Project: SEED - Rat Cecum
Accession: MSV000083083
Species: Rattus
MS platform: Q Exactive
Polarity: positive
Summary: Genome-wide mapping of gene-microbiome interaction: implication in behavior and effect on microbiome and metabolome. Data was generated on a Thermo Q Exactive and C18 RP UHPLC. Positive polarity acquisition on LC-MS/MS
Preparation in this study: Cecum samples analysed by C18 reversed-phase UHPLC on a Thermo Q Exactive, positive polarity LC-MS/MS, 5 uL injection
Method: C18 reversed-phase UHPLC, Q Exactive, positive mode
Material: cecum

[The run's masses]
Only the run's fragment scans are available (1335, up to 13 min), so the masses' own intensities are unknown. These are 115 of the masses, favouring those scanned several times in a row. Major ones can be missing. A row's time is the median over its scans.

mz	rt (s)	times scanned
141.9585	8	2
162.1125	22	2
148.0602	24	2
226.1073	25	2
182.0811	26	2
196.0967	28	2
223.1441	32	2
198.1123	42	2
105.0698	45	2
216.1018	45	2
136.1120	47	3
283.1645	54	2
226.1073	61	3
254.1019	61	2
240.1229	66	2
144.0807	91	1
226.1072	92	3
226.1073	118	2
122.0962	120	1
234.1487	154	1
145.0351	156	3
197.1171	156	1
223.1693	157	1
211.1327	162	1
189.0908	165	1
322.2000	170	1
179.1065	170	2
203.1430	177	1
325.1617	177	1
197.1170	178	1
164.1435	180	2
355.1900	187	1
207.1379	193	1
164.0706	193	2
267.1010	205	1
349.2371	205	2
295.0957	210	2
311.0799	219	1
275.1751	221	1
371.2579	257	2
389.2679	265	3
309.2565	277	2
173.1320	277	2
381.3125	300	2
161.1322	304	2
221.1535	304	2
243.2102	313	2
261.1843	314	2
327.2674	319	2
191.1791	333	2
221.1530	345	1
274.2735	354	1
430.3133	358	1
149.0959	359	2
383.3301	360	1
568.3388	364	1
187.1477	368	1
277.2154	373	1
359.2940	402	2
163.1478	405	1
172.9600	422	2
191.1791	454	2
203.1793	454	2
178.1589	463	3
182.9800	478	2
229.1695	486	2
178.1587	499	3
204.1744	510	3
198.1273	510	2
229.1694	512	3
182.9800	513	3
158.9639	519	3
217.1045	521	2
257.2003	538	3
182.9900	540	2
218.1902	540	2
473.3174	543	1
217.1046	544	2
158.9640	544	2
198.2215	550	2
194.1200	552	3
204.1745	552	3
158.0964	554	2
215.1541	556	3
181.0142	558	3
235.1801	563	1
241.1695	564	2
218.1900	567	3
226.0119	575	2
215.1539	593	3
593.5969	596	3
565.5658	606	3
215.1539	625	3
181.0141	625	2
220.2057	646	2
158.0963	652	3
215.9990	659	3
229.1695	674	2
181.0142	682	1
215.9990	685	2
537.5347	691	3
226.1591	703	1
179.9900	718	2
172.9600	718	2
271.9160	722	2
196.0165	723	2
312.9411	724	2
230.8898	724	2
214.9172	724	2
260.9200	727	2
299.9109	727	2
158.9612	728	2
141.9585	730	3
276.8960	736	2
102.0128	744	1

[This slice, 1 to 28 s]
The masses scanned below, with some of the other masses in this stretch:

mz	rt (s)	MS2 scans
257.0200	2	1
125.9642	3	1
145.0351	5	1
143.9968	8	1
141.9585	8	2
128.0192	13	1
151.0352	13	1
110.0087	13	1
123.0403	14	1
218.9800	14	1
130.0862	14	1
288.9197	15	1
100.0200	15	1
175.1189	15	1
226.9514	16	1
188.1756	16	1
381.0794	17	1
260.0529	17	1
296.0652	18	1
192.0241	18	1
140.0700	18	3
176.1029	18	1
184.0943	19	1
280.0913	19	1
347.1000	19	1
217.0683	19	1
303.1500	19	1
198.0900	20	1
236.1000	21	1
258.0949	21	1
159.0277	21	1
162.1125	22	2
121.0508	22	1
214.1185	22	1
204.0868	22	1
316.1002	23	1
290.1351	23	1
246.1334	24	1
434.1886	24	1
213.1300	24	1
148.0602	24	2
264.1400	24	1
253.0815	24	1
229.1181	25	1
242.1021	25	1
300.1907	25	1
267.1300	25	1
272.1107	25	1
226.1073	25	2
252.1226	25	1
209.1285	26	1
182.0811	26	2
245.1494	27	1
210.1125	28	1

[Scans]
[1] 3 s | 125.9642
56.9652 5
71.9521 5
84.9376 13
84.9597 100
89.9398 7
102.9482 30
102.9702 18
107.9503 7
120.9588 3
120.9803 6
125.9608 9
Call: Reads as inorganic or metal-containing ion. Confidence 0.80.

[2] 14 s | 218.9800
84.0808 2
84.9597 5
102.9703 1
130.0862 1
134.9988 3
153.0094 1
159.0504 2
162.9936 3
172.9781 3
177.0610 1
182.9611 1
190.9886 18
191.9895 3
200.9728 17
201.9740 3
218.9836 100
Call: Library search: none. Formula: undetermined.

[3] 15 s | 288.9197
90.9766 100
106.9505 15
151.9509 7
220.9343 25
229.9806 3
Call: Reads as inorganic or metal-containing ion. Confidence 0.80.

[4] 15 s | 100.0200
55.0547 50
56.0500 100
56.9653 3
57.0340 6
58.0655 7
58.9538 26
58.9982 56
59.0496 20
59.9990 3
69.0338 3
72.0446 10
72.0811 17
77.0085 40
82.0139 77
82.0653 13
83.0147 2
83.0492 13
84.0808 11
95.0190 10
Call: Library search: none. Formula: undetermined.

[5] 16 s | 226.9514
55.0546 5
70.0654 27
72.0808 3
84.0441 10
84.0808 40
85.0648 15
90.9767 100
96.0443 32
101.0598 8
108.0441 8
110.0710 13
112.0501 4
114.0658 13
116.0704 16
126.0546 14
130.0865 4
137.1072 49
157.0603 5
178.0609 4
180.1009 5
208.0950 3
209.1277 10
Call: Reads as salt cluster ion. A better scan would help confirm this. Confidence 0.95.

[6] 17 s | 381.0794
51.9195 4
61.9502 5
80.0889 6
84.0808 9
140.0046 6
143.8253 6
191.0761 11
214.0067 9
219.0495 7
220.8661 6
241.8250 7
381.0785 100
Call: Reads as inorganic or metal-containing ion. A better scan would help confirm this. Confidence 0.78.

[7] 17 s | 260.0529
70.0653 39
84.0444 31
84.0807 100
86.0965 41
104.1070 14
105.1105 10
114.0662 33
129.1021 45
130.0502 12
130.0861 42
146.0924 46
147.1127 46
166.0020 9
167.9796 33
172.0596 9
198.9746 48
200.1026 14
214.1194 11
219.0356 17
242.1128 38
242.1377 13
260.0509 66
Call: Best ion formula, uncertain: C11H11NNaO5+. This ion alone may not settle the call.

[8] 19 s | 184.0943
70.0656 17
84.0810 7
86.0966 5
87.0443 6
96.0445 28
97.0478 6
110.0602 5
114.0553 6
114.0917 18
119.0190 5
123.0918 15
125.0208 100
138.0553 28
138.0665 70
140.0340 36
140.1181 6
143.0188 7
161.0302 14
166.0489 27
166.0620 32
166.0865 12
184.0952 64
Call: [M+Na]+ of C7H15NO3; best candidate, uncertain: Carnitine, C[N+](C)(C)CC(O)CC(=O)O.

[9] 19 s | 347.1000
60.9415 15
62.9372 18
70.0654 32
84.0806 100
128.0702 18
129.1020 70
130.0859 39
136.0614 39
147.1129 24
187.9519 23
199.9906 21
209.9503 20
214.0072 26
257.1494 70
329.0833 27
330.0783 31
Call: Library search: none. Formula: undetermined. Fragments with one fitting formula: 147.1129 C6H15N2O2+, 130.0859 C6H12NO2+, 129.1020 C6H13N2O+, 84.0806 C5H10N+, 70.0654 C4H8N+.

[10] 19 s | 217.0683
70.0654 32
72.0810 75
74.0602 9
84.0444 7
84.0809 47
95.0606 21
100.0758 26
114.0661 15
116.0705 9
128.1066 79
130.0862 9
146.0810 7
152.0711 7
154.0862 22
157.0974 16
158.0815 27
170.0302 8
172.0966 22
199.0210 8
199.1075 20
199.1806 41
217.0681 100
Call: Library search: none. Formula: undetermined. Fragments with one fitting formula: 152.0711 C8H10NO2+, 114.0661 C4H8N3O+, 95.0606 C5H7N2+, 84.0444 C4H6NO+, 74.0602 C3H8NO+, 70.0654 C4H8N+.

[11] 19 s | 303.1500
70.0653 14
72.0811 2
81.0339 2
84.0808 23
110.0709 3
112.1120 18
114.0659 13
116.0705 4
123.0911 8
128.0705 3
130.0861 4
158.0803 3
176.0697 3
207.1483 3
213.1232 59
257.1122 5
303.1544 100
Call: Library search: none. Formula: undetermined. Fragments with one fitting formula: 130.0861 C6H12NO2+, 128.0705 C6H10NO2+, 123.0911 C7H11N2+, 116.0705 C5H10NO2+, 114.0659 C4H8N3O+, 112.1120 C7H14N+, 84.0808 C5H10N+, 70.0653 C4H8N+.

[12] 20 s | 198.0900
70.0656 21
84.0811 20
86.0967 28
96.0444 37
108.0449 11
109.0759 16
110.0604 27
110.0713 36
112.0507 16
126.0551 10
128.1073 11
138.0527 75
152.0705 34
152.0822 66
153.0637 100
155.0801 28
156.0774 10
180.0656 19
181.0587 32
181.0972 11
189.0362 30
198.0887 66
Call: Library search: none. Formula: undetermined. Fragments with one fitting formula: 110.0604 C6H8NO+, 108.0449 C6H6NO+, 96.0444 C5H6NO+, 86.0967 C5H12N+, 84.0811 C5H10N+, 70.0656 C4H8N+.

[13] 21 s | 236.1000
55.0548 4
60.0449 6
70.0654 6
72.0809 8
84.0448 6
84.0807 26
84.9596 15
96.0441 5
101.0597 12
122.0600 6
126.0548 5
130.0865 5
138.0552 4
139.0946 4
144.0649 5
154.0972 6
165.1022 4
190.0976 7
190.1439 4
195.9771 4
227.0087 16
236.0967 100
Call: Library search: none. Formula: undetermined. Fragments with one fitting formula: 165.1022 C9H13N2O+, 154.0972 C7H12N3O+, 144.0649 C6H10NO3+, 138.0552 C7H8NO2+, 130.0865 C6H12NO2+, 126.0548 C6H8NO2+, 122.0600 C7H8NO+, 101.0597 C5H9O2+, 96.0441 C5H6NO+, 84.0807 C5H10N+, 84.0448 C4H6NO+, 72.0809 C4H10N+, 70.0654 C4H8N+, 60.0449 C2H6NO+, 55.0548 C4H7+.

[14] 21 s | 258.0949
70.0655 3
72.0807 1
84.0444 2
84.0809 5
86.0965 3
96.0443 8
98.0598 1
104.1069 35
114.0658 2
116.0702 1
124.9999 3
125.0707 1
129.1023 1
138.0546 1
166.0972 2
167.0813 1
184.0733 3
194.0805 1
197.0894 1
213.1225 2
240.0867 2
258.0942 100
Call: Tentatively Methyl 2-acetamido-2-deoxy-glucopyranoside, COC1OC(CO)C(O)C(O)C1NC(C)=O or a related isomer (C9H17NO6, [M+Na]+). This ion alone may not settle the call. Confidence 0.61.
Fragment ions:
  258.0942: C9H17NNaO6+ precursor
  104.1069: C5H14NO+
  96.0443: C5H6NO+
  86.0965: C5H12N+
  84.0809: C5H10N+
  84.0444: C4H6NO+
  70.0655: C4H8N+

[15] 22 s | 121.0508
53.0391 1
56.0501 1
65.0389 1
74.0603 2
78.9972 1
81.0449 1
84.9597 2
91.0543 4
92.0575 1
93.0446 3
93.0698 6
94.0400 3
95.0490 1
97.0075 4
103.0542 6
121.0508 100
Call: Best ion formula, uncertain: C5H5N4+. This spectrum alone may not be enough to confirm it.

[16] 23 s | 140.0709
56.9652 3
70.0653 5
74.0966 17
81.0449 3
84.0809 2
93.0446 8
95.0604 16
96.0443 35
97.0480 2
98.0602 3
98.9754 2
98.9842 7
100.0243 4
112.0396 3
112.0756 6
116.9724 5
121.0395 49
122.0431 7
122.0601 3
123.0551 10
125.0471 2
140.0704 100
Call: Best ion formula, uncertain: C7H10NO2+. A better scan would help confirm this.

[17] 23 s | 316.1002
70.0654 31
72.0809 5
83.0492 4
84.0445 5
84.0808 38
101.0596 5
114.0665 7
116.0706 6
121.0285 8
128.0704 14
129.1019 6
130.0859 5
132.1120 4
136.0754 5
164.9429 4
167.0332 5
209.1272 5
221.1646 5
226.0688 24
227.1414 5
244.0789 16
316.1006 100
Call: [M+Na]+ of C11H19NO8, probably N-Acetylmuramic Acid, CC(=O)NC1C(O)OC(CO)C(O)C1OC(C)C(=O)O. Confidence 0.75. Likely class: Organooxygen compounds.
Fragment ions:
  316.1006: C11H19NNaO8+ precursor
  244.0789: C8H15NNaO6+
  226.0688: C8H13NNaO5+
  167.0332: C8H7O4+
  136.0754: C8H10NO+
  130.0859: C6H12NO2+
  128.0704: C6H10NO2+
  121.0285: C7H5O2+
  116.0706: C5H10NO2+
  101.0596: C5H9O2+
  84.0808: C5H10N+
  84.0445: C4H6NO+
  83.0492: C5H7O+
  72.0809: C4H10N+
  70.0654: C4H8N+
Possible structures for C11H19NO8 [M+Na]+ (probability):
  N-Acetylmuramic Acid, CC(=O)NC1C(O)OC(CO)C(O)C1OC(C)C(=O)O 0.86
  not listed 0.14

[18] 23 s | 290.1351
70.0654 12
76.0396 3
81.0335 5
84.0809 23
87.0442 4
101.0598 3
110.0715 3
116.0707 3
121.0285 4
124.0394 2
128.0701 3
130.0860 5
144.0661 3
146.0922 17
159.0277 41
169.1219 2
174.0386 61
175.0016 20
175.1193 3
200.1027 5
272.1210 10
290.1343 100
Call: Best ion formula, uncertain: C11H20N3O6+. A better scan would help confirm this. Confidence 0.55.
Fragment ions:
  290.1343: C11H20N3O6+ precursor
  200.1027: C8H14N3O3+
  174.0386: C6H8NO5+
  169.1219: C10H17O2+
  159.0277: C6H7O5+
  146.0922: C5H12N3O2+
  144.0661: C6H10NO3+
  130.0860: C6H12NO2+
  128.0701: C6H10NO2+
  124.0394: C6H6NO2+
  121.0285: C7H5O2+
  116.0707: C5H10NO2+
  110.0715: C5H8N3+
  101.0598: C5H9O2+
  87.0442: C4H7O2+
  84.0809: C5H10N+
  81.0335: C5H5O+
  76.0396: C2H6NO2+
  70.0654: C4H8N+

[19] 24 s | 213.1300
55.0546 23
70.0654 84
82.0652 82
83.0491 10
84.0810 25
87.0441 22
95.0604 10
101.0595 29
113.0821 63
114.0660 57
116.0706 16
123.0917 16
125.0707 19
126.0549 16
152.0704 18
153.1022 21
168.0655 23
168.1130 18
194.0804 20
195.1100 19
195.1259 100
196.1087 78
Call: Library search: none. Formula: undetermined. Fragments with one fitting formula: 83.0491 C5H7O+, 55.0546 C4H7+.

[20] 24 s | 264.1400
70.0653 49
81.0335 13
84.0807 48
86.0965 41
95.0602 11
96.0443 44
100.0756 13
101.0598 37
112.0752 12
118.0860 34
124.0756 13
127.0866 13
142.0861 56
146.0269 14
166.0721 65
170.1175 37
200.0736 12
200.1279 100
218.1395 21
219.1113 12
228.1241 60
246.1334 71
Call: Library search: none. Formula: undetermined. Fragments with one fitting formula: 124.0756 C7H10NO+, 100.0756 C5H10NO+, 96.0443 C5H6NO+, 86.0965 C5H12N+, 84.0807 C5H10N+, 81.0335 C5H5O+, 70.0653 C4H8N+.

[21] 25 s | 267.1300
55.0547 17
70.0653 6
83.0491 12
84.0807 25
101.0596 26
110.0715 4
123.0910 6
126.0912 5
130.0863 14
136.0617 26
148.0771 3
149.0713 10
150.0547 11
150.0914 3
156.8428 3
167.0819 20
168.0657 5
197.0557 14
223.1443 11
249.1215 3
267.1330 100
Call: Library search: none. Formula: undetermined. Fragments with one fitting formula: 136.0617 C5H6N5+, 130.0863 C6H12NO2+, 126.0912 C7H12NO+, 123.0910 C7H11N2+, 101.0596 C5H9O2+, 84.0807 C5H10N+, 83.0491 C5H7O+, 70.0653 C4H8N+, 55.0547 C4H7+.

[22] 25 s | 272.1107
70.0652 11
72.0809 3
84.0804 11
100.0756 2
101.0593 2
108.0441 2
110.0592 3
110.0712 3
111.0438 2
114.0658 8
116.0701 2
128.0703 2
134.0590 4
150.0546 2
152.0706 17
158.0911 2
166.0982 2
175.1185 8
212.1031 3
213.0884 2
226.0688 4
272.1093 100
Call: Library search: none. Formula: undetermined. Losses from the precursor: C2H6O to 226.0688, C6H10O5 to 110.0592. Fragments with one fitting formula: 128.0703 C6H10NO2+, 116.0701 C5H10NO2+, 114.0658 C4H8N3O+, 111.0438 C6H7O2+, 110.0712 C5H8N3+, 108.0441 C6H6NO+, 100.0756 C5H10NO+, 84.0804 C5H10N+, 72.0809 C4H10N+, 70.0652 C4H8N+.

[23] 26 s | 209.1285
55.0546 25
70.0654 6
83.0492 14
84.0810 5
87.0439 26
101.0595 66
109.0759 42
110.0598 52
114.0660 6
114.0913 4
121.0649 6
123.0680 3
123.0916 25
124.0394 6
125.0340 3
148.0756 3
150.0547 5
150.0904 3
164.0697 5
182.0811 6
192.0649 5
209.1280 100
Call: Best ion formula, uncertain: C11H17N2O2+. Confidence 0.84.
Fragment ions:
  209.1280: C11H17N2O2+ precursor
  164.0697: C9H10NO2+
  150.0904: C9H12NO+
  150.0547: C8H8NO2+
  148.0756: C9H10NO+
  125.0340: C5H5N2O2+
  124.0394: C6H6NO2+
  123.0916: C7H11N2+
  121.0649: C8H9O+
  114.0913: C6H12NO+
  110.0598: C6H8NO+
  109.0759: C6H9N2+
  101.0595: C5H9O2+
  87.0439: C4H7O2+
  84.0810: C5H10N+
  83.0492: C5H7O+
  70.0654: C4H8N+
  55.0546: C4H7+

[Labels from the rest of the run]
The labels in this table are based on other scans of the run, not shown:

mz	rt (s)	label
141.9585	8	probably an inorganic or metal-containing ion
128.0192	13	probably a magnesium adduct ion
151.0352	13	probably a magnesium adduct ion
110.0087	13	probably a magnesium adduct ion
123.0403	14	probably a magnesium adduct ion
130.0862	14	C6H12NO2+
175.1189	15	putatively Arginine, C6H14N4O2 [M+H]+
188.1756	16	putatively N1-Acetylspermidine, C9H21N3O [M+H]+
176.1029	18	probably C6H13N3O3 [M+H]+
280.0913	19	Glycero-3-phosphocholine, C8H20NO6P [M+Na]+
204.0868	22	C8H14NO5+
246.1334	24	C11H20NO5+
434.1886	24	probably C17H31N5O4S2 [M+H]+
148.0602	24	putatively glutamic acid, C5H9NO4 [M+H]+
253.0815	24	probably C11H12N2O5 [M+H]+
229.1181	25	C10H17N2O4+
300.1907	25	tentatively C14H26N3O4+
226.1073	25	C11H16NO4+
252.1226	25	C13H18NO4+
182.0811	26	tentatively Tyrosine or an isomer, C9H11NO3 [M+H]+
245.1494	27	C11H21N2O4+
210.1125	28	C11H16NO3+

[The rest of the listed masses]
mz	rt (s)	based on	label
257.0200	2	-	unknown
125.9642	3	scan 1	probably an inorganic or metal-containing ion
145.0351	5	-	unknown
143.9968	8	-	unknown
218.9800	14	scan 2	unknown
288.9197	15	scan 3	probably an inorganic or metal-containing ion
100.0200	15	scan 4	unknown
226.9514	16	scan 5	probably a salt cluster ion
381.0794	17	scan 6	probably an inorganic or metal-containing ion
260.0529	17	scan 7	tentatively C11H11NNaO5+
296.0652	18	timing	probably [M+K]+ of the molecule that gives 280.0913 (Glycero-3-phosphocholine)
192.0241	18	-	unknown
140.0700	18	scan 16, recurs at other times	tentatively C7H10NO2+ (perhaps background, or a peak's tail)
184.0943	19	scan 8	tentatively Carnitine, C7H15NO3 [M+Na]+
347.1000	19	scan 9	unknown
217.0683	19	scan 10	unknown
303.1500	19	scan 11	unknown
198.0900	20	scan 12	unknown
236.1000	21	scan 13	unknown
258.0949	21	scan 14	tentatively Methyl 2-acetamido-2-deoxy-glucopyranoside or an isomer, C9H17NO6 [M+Na]+
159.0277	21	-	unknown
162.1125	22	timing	probably [M+H]+ of the molecule that gives 184.0943 (tentatively Carnitine)
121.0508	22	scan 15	tentatively C5H5N4+
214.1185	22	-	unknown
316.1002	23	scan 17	likely N-Acetylmuramic Acid, C11H19NO8 [M+Na]+
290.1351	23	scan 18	tentatively C11H20N3O6+
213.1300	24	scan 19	unknown
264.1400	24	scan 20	unknown
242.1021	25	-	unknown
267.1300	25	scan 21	unknown
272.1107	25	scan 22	unknown
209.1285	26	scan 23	tentatively C11H17N2O2+

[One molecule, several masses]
- At 19 s, 2 masses probably come from one molecule, tentatively Carnitine (C7H15NO3): 184.0943 [M+Na]+ and 162.1125 [M+H]+.
- At 19 s, 2 masses probably come from one molecule, Glycero-3-phosphocholine (C8H20NO6P): 280.0913 [M+Na]+ and 296.0652 [M+K]+.